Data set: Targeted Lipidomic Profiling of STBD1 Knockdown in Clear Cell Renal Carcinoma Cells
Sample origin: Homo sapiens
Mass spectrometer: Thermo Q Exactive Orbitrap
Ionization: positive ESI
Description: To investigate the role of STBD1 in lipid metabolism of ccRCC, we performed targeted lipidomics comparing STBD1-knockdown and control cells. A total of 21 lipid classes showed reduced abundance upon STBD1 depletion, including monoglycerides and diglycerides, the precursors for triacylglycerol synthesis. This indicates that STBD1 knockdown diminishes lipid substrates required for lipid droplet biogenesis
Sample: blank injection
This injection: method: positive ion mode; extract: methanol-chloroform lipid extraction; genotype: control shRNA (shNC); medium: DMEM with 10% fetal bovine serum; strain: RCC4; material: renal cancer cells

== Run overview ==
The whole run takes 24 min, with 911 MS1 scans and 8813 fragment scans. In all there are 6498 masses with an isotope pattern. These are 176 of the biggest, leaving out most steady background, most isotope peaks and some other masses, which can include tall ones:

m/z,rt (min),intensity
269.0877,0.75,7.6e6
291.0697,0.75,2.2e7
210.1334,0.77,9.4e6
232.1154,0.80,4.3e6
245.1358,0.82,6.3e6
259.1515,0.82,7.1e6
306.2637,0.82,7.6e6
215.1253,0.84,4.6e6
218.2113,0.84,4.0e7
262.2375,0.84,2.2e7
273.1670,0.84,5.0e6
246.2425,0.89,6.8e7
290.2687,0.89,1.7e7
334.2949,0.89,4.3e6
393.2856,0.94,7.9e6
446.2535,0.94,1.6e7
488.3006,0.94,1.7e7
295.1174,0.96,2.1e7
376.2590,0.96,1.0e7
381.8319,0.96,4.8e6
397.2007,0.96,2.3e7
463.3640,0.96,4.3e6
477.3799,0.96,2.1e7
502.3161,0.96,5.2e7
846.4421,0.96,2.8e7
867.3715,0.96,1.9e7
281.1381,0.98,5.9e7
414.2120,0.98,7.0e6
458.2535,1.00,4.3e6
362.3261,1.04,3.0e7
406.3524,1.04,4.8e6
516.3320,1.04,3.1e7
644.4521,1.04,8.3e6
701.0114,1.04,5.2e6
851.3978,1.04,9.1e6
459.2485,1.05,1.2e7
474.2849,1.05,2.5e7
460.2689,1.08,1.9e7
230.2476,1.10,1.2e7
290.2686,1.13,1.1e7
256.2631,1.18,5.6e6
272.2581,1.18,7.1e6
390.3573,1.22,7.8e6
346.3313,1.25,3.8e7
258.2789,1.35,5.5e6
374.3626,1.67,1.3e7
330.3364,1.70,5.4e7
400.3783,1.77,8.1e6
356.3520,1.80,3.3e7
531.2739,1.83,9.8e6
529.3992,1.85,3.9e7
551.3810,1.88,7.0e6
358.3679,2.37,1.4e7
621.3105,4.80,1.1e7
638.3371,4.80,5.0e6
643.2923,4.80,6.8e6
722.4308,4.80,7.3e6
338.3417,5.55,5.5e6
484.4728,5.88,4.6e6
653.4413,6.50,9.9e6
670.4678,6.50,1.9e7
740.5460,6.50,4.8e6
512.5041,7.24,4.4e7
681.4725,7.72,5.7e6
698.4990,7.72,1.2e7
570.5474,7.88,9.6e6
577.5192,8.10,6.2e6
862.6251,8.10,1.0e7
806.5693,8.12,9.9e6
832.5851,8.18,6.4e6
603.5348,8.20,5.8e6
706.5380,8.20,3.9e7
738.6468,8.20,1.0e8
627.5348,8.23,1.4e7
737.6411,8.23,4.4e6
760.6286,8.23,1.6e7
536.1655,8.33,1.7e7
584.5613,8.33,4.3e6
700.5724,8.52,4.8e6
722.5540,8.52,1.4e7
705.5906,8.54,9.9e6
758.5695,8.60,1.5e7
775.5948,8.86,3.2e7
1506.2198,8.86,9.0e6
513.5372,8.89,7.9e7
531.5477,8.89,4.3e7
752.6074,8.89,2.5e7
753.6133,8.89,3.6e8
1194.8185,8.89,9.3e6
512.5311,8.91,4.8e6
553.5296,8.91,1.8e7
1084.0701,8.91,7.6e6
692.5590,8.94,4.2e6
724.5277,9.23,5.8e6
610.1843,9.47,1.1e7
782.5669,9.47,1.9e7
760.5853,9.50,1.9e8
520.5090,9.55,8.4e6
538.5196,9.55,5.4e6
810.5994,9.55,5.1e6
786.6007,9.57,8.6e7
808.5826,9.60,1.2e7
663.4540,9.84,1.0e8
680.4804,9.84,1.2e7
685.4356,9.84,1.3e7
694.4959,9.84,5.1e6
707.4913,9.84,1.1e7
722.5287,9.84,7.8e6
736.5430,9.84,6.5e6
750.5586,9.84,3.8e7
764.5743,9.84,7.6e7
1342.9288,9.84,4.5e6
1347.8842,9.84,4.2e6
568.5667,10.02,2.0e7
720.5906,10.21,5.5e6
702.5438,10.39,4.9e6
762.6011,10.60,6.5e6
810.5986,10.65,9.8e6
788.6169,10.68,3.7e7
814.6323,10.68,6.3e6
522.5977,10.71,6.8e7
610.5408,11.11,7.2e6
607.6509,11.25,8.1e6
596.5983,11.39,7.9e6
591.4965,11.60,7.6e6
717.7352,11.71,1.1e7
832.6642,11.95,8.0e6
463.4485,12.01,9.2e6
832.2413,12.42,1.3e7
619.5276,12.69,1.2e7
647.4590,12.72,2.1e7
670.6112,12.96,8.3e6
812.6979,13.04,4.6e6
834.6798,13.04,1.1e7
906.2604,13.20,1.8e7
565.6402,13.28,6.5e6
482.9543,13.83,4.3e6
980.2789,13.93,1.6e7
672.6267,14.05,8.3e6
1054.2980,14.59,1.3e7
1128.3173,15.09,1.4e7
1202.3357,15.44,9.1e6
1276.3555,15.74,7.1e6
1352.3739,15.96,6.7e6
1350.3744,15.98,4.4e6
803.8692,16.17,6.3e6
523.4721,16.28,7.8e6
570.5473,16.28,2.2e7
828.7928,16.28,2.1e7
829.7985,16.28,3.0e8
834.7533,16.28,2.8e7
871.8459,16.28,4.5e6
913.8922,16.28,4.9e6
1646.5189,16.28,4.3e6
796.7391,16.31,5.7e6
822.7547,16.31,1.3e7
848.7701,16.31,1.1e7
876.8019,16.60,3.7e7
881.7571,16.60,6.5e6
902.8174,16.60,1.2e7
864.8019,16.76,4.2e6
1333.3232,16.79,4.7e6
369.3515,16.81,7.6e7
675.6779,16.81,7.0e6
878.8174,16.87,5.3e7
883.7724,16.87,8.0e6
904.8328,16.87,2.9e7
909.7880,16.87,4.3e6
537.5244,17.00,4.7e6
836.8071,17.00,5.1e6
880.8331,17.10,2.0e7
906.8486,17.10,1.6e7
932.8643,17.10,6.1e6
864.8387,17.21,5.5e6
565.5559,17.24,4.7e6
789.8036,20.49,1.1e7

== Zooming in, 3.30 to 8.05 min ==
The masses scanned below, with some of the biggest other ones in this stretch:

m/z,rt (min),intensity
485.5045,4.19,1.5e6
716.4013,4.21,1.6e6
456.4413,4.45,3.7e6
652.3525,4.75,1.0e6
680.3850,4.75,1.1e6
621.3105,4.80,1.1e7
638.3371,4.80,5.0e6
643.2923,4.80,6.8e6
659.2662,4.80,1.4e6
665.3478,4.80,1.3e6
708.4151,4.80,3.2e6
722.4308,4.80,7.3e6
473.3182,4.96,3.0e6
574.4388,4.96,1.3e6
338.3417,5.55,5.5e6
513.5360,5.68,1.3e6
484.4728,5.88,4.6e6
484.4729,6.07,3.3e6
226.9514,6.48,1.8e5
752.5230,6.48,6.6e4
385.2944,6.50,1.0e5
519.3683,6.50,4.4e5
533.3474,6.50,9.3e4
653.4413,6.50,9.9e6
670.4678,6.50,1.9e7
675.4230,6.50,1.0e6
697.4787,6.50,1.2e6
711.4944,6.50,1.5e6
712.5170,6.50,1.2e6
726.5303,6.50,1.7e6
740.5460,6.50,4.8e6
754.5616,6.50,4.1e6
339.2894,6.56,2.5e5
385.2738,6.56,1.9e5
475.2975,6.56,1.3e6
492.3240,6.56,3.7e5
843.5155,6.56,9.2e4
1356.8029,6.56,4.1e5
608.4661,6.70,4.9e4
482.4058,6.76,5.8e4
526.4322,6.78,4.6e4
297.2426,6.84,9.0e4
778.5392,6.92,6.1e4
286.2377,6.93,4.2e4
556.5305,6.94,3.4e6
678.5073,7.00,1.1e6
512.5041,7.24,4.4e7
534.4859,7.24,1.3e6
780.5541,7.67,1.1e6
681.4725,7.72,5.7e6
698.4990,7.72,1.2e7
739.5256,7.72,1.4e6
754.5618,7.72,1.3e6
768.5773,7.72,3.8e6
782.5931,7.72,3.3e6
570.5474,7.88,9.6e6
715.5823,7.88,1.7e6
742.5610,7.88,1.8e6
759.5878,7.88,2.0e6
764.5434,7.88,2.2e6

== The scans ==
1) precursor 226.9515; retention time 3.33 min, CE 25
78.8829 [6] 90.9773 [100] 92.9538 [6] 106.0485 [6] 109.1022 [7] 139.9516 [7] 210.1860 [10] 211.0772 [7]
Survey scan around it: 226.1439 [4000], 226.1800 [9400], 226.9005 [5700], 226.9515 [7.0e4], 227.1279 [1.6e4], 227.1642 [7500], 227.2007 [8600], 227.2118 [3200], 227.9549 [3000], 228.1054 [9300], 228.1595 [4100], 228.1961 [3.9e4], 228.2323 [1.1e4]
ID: Likely salt cluster ion. Estimated probability 0.65.

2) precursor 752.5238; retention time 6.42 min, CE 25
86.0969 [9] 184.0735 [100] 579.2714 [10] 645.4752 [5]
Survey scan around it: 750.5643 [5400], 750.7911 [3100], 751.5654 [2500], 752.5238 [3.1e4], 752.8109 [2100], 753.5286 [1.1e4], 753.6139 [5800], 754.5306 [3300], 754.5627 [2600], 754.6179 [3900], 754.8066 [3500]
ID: Ion formula C42H75NO8P+; adduct and structure open. Estimated probability 0.91.
Peak formulas, by exact mass: 86.0969 C5H12N+; 184.0735 C5H15NO4P+

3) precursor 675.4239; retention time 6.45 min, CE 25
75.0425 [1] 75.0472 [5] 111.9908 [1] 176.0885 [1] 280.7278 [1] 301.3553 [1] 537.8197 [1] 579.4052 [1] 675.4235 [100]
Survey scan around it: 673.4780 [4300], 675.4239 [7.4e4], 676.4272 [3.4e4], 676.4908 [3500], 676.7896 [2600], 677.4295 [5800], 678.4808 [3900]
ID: Ion formula probably C40H60NaO7+. This ion alone may not settle the call.

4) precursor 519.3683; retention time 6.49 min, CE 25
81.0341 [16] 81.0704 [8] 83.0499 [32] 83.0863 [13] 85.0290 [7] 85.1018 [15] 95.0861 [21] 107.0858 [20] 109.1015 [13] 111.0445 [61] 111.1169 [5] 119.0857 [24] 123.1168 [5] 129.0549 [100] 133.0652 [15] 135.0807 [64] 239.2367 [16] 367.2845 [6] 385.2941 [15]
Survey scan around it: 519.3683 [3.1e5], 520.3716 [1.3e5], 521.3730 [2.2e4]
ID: Ion formula probably C31H51O6+. Estimated probability 0.66.
Peak formulas, by exact mass: 81.0341 C5H5O+; 81.0704 C6H9+; 83.0499 C5H7O+; 83.0863 C6H11+; 85.0290 C4H5O2+; 85.1018 C6H13+; 95.0861 C7H11+; 107.0858 C8H11+; 109.1015 C8H13+; 111.0445 C6H7O2+; 111.1169 C8H15+; 119.0857 C9H11+; 123.1168 C9H15+; 129.0549 C6H9O3+; 133.0652 C9H9O+; 135.0807 C9H11O+

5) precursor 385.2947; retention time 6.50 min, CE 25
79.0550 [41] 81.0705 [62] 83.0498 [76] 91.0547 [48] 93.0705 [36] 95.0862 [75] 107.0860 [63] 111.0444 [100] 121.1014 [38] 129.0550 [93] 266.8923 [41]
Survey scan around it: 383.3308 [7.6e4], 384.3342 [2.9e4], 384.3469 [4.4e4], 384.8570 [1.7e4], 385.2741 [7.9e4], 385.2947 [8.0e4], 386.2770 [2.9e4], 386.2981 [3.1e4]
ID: Ion formula probably C22H41O5+. The call may need more than this one scan. Estimated probability 0.71. The spectrum may be mixed.
Peak formulas, by exact mass: 79.0550 C6H7+; 81.0705 C6H9+; 83.0498 C5H7O+; 91.0547 C7H7+; 93.0705 C7H9+; 95.0862 C7H11+; 107.0860 C8H11+; 111.0444 C6H7O2+; 121.1014 C9H13+; 129.0550 C6H9O3+
Structure candidates, most likely first: Span 40, CCCCCCCCCCCCCCCC(=O)OCC(O)C1OCC(O)C1O as [M+H-H2O]+ 0.40; CCCCCCCCCCCCCCCC(=O)OC1COC2C(O)COC12 as [M+H]+ 0.11; none of these 0.49

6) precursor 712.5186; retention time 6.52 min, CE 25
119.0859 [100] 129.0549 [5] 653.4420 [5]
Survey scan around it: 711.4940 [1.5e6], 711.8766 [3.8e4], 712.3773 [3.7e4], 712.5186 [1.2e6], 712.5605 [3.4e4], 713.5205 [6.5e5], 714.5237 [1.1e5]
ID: Low-mass fragments fit 129.0549 C6H9O3+, 119.0859 C9H11+. Tentative formulas, best first: C40H74NO7S+, score 0.20.

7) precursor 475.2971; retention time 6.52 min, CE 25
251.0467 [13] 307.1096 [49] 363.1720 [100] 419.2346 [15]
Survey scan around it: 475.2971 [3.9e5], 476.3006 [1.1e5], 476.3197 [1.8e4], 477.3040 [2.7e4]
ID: Ion formula probably C28H44O4P+. This ion alone may not settle the call.

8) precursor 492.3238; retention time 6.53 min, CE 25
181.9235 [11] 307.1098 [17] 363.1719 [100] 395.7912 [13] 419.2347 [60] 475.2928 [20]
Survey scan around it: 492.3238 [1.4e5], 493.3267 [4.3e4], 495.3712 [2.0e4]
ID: Ion formula C28H47NO4P+; adduct and structure open. This ion alone may not settle the call.

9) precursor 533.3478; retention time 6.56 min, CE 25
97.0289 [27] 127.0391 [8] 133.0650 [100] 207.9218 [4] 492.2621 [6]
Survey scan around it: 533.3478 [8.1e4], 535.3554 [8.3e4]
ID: Tentative formulas, best first: C31H49O7+, score 0.70. Top candidate: [M+H]+ of C31H48O7. If C31H49O7+: peaks explained: 133.0650 C9H9O+, 127.0391 C6H7O3+, 97.0289 C5H5O2+.

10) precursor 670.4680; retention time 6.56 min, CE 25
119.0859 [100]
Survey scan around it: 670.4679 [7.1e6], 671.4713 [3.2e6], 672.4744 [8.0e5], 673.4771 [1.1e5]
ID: Appears at about the same time as scan 3, and the two masses fit one molecule, C40H60O7, as [M+Na]+ there and [M+NH4]+ here. So this ion is probably C40H64NO7+.
Peak formulas, by exact mass: 119.0859 C9H11+

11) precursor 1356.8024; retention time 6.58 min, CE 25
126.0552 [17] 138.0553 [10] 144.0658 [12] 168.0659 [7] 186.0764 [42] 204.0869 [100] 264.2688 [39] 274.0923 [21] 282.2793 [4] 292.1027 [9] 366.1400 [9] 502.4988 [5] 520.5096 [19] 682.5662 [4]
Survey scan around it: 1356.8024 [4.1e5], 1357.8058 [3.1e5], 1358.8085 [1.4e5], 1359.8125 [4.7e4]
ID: Ion formula C65H118N3O26+; adduct and structure open. Estimated probability 0.98. Likely class: Sphingolipids.
Peak formulas, by exact mass: 126.0552 C6H8NO2+; 138.0553 C7H8NO2+; 144.0658 C6H10NO3+; 168.0659 C8H10NO3+; 186.0764 C8H12NO4+; 204.0869 C8H14NO5+; 502.4988 C29H64N3O3+

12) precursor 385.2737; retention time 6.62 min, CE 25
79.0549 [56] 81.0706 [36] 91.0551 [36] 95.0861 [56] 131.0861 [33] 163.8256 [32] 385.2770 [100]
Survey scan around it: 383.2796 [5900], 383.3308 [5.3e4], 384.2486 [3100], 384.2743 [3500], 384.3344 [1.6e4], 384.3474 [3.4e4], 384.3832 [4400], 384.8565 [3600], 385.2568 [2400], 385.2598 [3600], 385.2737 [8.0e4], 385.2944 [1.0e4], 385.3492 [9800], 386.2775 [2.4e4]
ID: Ion formula C25H37O3+; adduct and structure open. Possibly formed in the source. Estimated probability 0.98.
Peak formulas, by exact mass: 79.0549 C6H7+; 81.0706 C6H9+; 91.0551 C7H7+; 95.0861 C7H11+; 131.0861 C10H11+; 385.2770 precursor

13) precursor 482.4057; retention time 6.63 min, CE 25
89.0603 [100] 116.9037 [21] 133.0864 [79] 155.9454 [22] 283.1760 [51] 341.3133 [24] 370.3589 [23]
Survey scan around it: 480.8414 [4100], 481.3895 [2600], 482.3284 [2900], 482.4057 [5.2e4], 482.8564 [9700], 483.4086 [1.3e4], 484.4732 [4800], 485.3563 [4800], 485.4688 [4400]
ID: Likely formula C25H52O7 ([M+NH4]+, ion C25H56NO7+). Estimated probability 0.95.
Peak formulas, by exact mass: 283.1760 C12H27O7+

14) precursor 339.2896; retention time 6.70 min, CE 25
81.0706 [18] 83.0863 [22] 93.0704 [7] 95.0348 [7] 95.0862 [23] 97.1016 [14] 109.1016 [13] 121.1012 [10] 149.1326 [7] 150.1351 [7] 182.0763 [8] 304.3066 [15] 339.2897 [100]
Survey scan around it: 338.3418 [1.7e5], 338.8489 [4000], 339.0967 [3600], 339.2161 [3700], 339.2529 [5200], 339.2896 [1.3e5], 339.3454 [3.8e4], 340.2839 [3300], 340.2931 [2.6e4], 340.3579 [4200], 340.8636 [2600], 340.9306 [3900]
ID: Ion formula C21H39O3+; adduct and structure open. Possibly formed in the source. Estimated probability 1.00.
Peak formulas, by exact mass: 81.0706 C6H9+; 83.0863 C6H11+; 93.0704 C7H9+; 95.0862 C7H11+; 97.1016 C7H13+; 109.1016 C8H13+; 121.1012 C9H13+; 149.1326 C11H17+; 339.2897 precursor

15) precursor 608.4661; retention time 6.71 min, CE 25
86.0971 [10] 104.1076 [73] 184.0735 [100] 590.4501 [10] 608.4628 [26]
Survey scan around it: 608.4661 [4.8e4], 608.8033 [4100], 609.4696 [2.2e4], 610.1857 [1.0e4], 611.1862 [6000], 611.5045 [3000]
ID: Lipid LPC 24:0 (C32H66NO7P, [M+H]+); chains and positions are not fixed. Estimated probability 0.90.
Peak formulas, by exact mass: 86.0971 C5H12N+; 104.1076 C5H14NO+; 184.0735 C5H15NO4P+; 608.4628 precursor

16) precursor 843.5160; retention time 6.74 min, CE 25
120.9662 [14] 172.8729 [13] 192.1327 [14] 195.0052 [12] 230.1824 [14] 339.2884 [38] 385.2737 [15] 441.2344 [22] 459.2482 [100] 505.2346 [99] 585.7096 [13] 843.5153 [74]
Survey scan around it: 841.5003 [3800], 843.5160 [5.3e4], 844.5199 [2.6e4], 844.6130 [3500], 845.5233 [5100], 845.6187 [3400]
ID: Likely formula C46H77O10P ([M+Na]+, ion C46H77NaO10P+). Estimated probability 0.94.
Peak formulas, by exact mass: 339.2884 C19H40NaO3+; 505.2346 C25H39NaO7P+; 843.5153 precursor

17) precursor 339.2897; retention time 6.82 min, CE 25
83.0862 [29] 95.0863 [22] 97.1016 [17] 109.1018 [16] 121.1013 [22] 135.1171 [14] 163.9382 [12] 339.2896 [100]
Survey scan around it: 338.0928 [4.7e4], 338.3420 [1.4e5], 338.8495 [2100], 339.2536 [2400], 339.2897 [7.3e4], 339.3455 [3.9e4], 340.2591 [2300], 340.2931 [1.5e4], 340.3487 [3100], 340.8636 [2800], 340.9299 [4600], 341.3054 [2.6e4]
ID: Ion formula C21H39O3+; adduct and structure open. Estimated probability 1.00.
Peak formulas, by exact mass: 83.0862 C6H11+; 95.0863 C7H11+; 97.1016 C7H13+; 109.1018 C8H13+; 121.1013 C9H13+; 135.1171 C10H15+; 339.2896 precursor

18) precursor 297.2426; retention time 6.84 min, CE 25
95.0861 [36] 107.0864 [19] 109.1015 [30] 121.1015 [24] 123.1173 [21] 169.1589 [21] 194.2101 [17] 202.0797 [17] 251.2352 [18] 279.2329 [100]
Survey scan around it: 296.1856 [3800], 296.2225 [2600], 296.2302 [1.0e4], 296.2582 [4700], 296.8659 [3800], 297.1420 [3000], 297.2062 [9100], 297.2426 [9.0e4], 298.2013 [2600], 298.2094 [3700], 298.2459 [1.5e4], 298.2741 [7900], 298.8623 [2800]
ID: Ion formula C18H33O3+; adduct and structure open. Estimated probability 0.99.
Peak formulas, by exact mass: 95.0861 C7H11+; 107.0864 C8H11+; 109.1015 C8H13+; 121.1015 C9H13+; 123.1173 C9H15+; 169.1589 C11H21O+; 279.2329 C18H31O2+

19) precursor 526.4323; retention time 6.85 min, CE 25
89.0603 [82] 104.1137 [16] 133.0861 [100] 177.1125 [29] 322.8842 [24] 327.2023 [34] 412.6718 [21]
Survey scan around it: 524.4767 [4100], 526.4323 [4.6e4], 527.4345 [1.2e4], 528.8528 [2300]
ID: Likely formula C27H56O8 ([M+NH4]+, ion C27H60NO8+). Estimated probability 0.96.
Peak formulas, by exact mass: 327.2023 C14H31O8+
Structure candidates for C27H56O8 [M+NH4]+, most likely first: CCCCCCCCCCCCCOCCOCCOCCOCCOCCOCCOCCO 0.19; CCCCCCCCCCCC(C)OCCOCCOCCOCCOCCOCCOCCO (in silico) 0.10; none of these 0.71

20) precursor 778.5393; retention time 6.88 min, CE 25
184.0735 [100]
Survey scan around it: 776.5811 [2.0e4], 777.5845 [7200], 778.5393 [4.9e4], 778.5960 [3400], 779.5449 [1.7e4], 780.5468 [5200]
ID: Lipid: PC 36:6 (C44H76NO8P, [M+H]+).
Peak formulas, by exact mass: 184.0735 C5H15NO4P+

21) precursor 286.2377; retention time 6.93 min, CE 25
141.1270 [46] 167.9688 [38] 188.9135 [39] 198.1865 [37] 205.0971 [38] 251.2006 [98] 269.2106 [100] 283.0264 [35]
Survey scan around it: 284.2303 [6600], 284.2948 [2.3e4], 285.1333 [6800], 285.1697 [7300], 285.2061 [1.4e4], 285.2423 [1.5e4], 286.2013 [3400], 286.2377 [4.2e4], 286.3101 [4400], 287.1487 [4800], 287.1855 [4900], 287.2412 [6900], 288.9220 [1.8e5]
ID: Ion formula probably C16H32NO3+.

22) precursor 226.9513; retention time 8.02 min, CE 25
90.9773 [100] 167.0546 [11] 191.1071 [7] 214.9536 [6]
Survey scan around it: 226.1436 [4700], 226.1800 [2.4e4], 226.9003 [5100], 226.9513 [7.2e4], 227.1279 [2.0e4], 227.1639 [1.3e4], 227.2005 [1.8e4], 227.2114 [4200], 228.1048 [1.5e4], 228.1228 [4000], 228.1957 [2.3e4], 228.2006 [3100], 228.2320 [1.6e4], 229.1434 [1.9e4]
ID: Likely salt cluster ion. Estimated probability 0.65.

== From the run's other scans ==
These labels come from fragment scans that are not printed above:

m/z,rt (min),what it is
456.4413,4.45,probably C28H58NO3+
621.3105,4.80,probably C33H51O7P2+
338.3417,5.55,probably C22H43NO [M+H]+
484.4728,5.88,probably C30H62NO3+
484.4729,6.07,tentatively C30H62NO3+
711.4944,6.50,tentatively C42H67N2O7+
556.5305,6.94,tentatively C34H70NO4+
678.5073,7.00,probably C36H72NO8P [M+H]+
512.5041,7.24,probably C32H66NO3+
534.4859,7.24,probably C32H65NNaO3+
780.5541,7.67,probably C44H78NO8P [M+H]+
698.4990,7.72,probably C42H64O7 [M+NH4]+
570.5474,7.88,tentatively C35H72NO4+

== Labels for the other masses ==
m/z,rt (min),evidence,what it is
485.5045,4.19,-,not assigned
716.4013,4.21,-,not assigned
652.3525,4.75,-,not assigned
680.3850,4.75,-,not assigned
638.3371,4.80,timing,probably [M+NH4]+ of the molecule that gives 621.3105 (C33H50O7P2)
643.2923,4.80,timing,probably [M+Na]+ of the molecule that gives 621.3105 (C33H50O7P2)
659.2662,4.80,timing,probably [M+K]+ of the molecule that gives 621.3105 (C33H50O7P2)
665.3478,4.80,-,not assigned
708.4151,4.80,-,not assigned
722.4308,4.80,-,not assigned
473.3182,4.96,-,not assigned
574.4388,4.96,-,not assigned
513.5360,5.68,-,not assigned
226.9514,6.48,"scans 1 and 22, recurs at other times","probably a salt cluster ion (perhaps background, or a peak's tail)"
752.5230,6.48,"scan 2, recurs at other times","C42H75NO8P+ (perhaps background, or a peak's tail)"
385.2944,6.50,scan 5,tentatively C22H41O5+ (the spectrum may be mixed)
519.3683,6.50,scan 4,tentatively C31H51O6+
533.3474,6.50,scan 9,not assigned
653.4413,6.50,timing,probably [M+H]+ of the molecule that gives 670.4678 (tentatively C40H60O7)
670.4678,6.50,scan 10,"tentatively C40H64NO7+, which with 653.4413 and 675.4230 fits [M+NH4]+ of C40H60O7"
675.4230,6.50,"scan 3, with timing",probably [M+Na]+ of the molecule that gives 670.4678 (tentatively C40H60O7)
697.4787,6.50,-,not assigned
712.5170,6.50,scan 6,not assigned
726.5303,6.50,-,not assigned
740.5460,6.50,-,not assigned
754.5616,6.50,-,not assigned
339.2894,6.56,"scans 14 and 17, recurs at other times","C21H39O3+ (perhaps background, or a peak's tail)"
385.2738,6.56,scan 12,C25H37O3+
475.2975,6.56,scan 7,tentatively C28H44O4P+
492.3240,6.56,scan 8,probably C28H47NO4P+
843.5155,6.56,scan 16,probably C46H77O10P [M+Na]+
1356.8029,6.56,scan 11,C65H118N3O26+
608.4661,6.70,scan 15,"LPC 24:0, C32H66NO7P [M+H]+"
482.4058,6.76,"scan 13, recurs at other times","probably C25H52O7 [M+NH4]+ (perhaps background, or a peak's tail)"
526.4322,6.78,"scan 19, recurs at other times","probably C27H56O8 [M+NH4]+ (perhaps background, or a peak's tail)"
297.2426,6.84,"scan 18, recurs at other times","C18H33O3+ (perhaps background, or a peak's tail)"
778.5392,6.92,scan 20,"PC 36:6, C44H76NO8P [M+H]+"
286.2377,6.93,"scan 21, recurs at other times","tentatively C16H32NO3+ (perhaps background, or a peak's tail)"
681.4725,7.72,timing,probably [M+H]+ of the molecule that gives 698.4990 (C42H64O7)
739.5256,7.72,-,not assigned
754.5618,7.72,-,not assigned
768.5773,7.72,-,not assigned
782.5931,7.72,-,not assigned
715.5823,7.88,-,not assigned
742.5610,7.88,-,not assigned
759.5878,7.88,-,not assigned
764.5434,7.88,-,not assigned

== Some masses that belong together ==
- At 4.80 min, 4 masses probably come from one molecule, C33H50O7P2: 621.3105 [M+H]+, 643.2923 [M+Na]+, 638.3371 [M+NH4]+ and 659.2662 [M+K]+.
- At 6.50 min, 3 masses probably come from one molecule, C40H60O7: 670.4678 [M+NH4]+, 653.4413 [M+H]+ and 675.4230 [M+Na]+.
- At 7.72 min, 2 masses probably come from one molecule, C42H64O7: 698.4990 [M+NH4]+ and 681.4725 [M+H]+.